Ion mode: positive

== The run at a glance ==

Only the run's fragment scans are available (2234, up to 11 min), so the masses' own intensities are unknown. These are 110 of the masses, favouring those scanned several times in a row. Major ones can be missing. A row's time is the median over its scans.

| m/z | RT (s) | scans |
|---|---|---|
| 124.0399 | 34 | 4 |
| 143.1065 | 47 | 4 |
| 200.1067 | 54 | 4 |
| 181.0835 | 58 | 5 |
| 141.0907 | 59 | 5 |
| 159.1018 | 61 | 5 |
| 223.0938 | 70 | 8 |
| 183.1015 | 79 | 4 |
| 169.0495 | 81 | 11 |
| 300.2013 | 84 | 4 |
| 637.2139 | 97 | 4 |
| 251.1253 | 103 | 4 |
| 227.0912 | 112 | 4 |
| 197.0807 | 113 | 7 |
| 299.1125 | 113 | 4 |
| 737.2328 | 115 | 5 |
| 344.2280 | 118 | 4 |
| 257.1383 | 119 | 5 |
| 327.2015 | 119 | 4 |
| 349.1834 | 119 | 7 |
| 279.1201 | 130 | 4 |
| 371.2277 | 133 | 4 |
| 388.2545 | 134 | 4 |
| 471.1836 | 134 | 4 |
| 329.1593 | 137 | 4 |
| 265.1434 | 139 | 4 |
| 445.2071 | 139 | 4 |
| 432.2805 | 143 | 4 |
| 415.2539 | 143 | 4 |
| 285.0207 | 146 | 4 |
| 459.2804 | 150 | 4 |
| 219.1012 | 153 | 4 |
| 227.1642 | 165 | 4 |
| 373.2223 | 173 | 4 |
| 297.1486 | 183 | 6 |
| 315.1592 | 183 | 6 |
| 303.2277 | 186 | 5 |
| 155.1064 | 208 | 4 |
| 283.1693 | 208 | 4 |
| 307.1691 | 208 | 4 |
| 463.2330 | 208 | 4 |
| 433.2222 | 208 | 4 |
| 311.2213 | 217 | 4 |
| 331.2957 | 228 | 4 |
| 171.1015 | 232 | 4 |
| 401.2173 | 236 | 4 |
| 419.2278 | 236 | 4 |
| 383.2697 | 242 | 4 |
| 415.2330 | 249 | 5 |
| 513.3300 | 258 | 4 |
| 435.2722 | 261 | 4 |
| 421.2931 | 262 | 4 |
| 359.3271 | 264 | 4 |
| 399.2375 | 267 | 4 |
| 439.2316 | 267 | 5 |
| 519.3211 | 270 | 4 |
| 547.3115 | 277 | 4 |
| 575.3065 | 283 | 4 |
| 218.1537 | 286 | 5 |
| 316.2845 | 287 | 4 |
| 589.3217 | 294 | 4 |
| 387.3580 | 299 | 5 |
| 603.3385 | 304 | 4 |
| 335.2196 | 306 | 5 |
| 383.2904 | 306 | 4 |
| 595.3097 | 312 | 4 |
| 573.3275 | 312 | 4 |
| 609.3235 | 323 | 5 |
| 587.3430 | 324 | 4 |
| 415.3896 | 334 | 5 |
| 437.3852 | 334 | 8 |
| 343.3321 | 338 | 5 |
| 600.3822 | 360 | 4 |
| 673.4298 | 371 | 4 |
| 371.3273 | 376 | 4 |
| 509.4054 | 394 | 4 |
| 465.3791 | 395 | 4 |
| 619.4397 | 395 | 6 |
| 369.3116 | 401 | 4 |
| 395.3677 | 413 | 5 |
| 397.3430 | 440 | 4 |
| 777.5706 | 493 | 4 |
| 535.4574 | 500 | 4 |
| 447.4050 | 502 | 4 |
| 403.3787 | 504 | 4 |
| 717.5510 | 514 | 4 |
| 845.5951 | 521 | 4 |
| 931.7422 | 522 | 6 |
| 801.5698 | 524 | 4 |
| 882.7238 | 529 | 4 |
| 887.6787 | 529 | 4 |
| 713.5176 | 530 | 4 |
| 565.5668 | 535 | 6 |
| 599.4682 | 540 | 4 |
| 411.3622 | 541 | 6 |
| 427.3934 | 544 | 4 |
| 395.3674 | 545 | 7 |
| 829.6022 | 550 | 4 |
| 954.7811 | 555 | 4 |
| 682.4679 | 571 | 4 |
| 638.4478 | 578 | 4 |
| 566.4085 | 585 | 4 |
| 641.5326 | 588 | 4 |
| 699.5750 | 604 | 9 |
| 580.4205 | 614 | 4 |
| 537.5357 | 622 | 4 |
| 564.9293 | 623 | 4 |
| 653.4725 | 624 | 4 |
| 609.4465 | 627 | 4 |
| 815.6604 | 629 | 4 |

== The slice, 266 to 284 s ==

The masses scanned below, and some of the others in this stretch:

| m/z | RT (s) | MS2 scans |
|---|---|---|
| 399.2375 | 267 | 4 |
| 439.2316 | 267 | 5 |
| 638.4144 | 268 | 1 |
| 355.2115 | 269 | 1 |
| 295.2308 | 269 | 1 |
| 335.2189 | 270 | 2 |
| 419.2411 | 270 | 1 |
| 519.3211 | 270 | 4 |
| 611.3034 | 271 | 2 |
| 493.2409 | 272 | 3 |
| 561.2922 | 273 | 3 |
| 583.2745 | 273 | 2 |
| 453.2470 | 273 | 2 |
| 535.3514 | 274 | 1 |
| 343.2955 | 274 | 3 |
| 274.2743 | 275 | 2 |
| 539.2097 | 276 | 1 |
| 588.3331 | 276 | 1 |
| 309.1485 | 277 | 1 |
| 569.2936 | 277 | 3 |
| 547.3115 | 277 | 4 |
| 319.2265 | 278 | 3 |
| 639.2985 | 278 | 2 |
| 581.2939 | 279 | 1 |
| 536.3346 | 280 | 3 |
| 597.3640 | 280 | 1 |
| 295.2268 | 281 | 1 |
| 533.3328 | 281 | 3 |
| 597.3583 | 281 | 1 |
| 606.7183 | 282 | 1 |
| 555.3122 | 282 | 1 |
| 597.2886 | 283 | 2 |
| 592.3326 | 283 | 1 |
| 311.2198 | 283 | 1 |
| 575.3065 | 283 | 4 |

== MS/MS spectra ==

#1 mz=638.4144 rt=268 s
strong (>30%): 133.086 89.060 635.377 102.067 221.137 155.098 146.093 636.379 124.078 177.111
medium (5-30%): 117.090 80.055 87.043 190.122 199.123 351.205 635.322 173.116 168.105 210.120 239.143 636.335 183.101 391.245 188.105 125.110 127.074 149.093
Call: Fragments with one fitting formula: 133.086 C6H13O3+, 89.060 C4H9O2+.

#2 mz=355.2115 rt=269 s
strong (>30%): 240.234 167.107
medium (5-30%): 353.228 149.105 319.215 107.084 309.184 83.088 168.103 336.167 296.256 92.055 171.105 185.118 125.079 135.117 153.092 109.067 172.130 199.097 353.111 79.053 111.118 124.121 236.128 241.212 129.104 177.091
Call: Best ion formula, uncertain: C19H31O6+. Some main peaks are unassigned, so the spectrum may be mixed.

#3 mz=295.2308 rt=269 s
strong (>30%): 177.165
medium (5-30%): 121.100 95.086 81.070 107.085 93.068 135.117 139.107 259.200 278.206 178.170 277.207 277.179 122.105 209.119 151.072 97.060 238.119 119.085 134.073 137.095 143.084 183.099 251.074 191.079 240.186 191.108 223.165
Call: Fragments with one fitting formula: 95.086 C7H11+, 81.070 C6H9+.

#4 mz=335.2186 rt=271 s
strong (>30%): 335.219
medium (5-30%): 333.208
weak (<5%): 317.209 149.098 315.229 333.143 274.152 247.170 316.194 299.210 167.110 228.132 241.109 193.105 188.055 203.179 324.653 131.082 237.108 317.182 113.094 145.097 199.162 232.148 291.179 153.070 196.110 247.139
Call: Best ion formula, uncertain: C18H32NaO4+. This scan alone may not settle the call.

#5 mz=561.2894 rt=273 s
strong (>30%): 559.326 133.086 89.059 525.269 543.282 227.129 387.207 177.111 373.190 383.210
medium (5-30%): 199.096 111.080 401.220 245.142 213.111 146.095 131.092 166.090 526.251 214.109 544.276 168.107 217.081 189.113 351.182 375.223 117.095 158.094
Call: Losses from the precursor: H2O + NH3 to 526.251, 2 H2O to 525.269. Fragments with one fitting formula: 133.086 C6H13O3+, 89.059 C4H9O2+.

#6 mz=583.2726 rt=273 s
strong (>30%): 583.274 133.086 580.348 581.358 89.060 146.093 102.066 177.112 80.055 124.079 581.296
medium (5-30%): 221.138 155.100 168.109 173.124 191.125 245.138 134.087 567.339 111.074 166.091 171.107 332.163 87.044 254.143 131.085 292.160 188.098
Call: Fragments with one fitting formula: 133.086 C6H13O3+, 131.085 C10H11+, 102.066 C3H8N3O+, 89.060 C4H9O2+, 87.044 C4H7O2+.

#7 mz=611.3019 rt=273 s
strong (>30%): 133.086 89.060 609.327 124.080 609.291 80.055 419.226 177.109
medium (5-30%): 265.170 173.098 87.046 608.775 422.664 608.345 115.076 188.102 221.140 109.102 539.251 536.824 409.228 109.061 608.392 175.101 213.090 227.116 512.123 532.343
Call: Fragments with one fitting formula: 133.086 C6H13O3+, 89.060 C4H9O2+.

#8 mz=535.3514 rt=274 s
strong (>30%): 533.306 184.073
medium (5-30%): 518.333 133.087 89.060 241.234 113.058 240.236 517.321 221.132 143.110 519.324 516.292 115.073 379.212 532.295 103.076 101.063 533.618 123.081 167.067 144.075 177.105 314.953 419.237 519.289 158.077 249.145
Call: Fragments with one fitting formula: 123.081 C8H11O+, 103.076 C5H11O2+, 89.060 C4H9O2+.

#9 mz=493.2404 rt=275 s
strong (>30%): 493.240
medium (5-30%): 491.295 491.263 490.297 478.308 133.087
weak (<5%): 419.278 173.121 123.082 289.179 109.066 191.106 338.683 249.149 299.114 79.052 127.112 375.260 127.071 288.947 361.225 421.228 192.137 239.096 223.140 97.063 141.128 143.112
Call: Best ion formula, uncertain: C24H38NaO9+. This ion alone may not settle the call.

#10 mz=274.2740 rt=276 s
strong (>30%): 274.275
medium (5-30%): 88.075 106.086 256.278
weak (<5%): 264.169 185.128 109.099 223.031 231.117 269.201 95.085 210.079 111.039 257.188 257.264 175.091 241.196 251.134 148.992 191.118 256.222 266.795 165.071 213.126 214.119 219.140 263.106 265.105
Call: The ion is C16H36NO2+.

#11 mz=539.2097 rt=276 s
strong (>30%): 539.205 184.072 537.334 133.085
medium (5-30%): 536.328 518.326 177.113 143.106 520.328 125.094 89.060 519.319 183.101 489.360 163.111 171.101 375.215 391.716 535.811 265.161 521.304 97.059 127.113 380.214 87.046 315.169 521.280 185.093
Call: Fragments with one fitting formula: 163.111 C11H15O+, 89.060 C4H9O2+.

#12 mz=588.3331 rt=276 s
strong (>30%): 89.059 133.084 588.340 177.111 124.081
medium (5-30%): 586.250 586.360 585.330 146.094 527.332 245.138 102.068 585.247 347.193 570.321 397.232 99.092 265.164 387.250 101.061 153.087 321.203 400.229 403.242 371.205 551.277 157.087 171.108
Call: Losses from the precursor: H2O to 570.321. Fragments with one fitting formula: 99.092 C5H11N2+, 89.059 C4H9O2+.

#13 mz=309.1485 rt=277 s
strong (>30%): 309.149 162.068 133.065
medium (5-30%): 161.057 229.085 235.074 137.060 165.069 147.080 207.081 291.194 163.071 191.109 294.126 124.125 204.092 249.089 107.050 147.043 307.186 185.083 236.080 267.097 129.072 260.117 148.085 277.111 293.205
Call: The ion is C20H21O3+.

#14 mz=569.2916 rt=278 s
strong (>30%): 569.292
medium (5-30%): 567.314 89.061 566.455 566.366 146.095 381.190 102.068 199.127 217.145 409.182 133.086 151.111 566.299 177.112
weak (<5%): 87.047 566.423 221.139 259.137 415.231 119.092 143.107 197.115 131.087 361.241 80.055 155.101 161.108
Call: Fragments with one fitting formula: 143.107 C8H15O2+, 133.086 C6H13O3+.

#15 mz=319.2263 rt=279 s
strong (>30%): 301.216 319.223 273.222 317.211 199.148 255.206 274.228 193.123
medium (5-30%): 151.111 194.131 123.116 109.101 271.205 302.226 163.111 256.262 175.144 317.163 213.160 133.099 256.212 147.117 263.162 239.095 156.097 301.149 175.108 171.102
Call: Losses from the precursor: H2O to 301.216, CH2O2 to 273.222. Tentative formulas, best first: C20H31O3+ 0.96. Assuming C20H31O3+: assigned ions: 301.216 C20H29O2+, 273.222 C19H29O+, 271.205 C19H27O+, 199.148 C15H19+, 171.102 C9H15O3+, 163.111 C11H15O+, 147.117 C11H15+, 123.116 C9H15+, 109.101 C8H13+. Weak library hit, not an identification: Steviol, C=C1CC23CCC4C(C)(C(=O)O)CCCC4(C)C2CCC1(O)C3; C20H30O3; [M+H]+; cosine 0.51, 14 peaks.

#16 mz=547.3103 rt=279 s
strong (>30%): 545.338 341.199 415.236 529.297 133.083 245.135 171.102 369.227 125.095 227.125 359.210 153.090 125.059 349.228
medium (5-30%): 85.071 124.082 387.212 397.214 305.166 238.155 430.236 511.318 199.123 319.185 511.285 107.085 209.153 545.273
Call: Fragments with one fitting formula: 171.102 C9H15O3+, 125.059 C7H9O2+, 107.085 C8H11+.

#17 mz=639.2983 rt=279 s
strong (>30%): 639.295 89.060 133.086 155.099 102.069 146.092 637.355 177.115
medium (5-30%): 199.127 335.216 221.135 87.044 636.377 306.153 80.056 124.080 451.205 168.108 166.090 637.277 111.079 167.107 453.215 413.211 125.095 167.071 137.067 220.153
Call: Fragments with one fitting formula: 167.107 C10H15O2+, 146.092 C5H12N3O2+, 133.086 C6H13O3+, 87.044 C4H7O2+.

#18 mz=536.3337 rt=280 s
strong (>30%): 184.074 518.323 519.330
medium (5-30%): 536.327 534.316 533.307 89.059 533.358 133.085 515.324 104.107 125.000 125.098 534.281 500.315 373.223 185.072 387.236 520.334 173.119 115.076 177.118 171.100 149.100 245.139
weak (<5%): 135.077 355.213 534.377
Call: A weak lead: PC 18:1, C26H50NO8P, [M+H]+. This scan alone may not settle the call. Confidence 0.54.
Assigned peaks:
  89.059: C4H9O2+
  104.107: C5H14NO+
  115.076: C6H11O2+
  125.000: C2H6O4P+
  133.085: C6H13O3+
  184.074: C5H15NO4P+
  500.315: C26H47NO6P+ (loss of 2 H2O)
  518.323: C26H49NO7P+ (loss of H2O)

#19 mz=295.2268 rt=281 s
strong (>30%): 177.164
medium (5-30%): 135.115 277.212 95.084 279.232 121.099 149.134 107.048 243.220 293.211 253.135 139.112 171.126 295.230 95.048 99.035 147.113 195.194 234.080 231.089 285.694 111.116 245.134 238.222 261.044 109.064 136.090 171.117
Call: The ion is C18H31O3+.

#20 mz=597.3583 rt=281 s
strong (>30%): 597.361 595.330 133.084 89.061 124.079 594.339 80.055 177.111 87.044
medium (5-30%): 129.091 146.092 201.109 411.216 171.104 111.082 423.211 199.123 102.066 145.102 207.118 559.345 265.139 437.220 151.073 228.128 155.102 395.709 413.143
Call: Fragments with one fitting formula: 146.092 C5H12N3O2+, 129.091 C7H13O2+, 102.066 C3H8N3O+, 87.044 C4H7O2+.

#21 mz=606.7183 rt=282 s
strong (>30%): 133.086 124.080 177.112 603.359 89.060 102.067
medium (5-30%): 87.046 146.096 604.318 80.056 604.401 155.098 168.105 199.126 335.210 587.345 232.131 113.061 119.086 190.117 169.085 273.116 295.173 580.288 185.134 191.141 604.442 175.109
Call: Fragments with one fitting formula: 146.096 C10H12N+, 133.086 C6H13O3+, 89.060 C4H9O2+.

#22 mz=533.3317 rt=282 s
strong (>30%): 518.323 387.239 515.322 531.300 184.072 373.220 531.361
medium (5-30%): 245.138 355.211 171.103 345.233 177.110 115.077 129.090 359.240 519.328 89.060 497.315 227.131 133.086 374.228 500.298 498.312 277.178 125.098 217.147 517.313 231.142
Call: Losses from the precursor: H2O to 515.322. Fragments with one fitting formula: 133.086 C6H13O3+, 89.060 C4H9O2+.

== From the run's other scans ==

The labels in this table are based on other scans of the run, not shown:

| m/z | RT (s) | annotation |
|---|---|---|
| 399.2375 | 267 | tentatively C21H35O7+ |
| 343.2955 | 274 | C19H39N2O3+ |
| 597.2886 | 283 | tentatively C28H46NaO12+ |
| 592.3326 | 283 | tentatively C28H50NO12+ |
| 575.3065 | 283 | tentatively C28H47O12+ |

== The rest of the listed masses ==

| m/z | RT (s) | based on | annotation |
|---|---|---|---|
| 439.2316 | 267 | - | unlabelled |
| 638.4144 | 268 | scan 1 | unlabelled |
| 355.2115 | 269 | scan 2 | tentatively C19H31O6+ (the spectrum may be mixed) |
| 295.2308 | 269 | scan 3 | unlabelled |
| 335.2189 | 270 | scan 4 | tentatively C18H32NaO4+ |
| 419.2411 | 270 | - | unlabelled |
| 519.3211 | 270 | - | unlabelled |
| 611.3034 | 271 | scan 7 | unlabelled |
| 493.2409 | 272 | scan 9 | tentatively C24H38NaO9+ |
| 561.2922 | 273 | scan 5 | unlabelled |
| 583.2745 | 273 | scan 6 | unlabelled |
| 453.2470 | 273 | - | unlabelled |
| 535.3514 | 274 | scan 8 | unlabelled |
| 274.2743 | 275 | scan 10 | probably C16H36NO2+ |
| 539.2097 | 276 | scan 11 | unlabelled |
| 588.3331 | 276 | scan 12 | unlabelled |
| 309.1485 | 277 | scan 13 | probably C20H21O3+ |
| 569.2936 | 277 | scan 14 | unlabelled |
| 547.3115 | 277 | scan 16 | unlabelled |
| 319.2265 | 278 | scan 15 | unlabelled |
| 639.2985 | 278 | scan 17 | unlabelled |
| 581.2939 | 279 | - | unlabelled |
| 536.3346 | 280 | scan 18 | tentatively PC 18:1, C26H50NO8P [M+H]+ |
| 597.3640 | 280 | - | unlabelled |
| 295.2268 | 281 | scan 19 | probably C18H31O3+ |
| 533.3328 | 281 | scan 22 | unlabelled |
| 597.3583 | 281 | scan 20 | unlabelled |
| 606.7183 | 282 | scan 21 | unlabelled |
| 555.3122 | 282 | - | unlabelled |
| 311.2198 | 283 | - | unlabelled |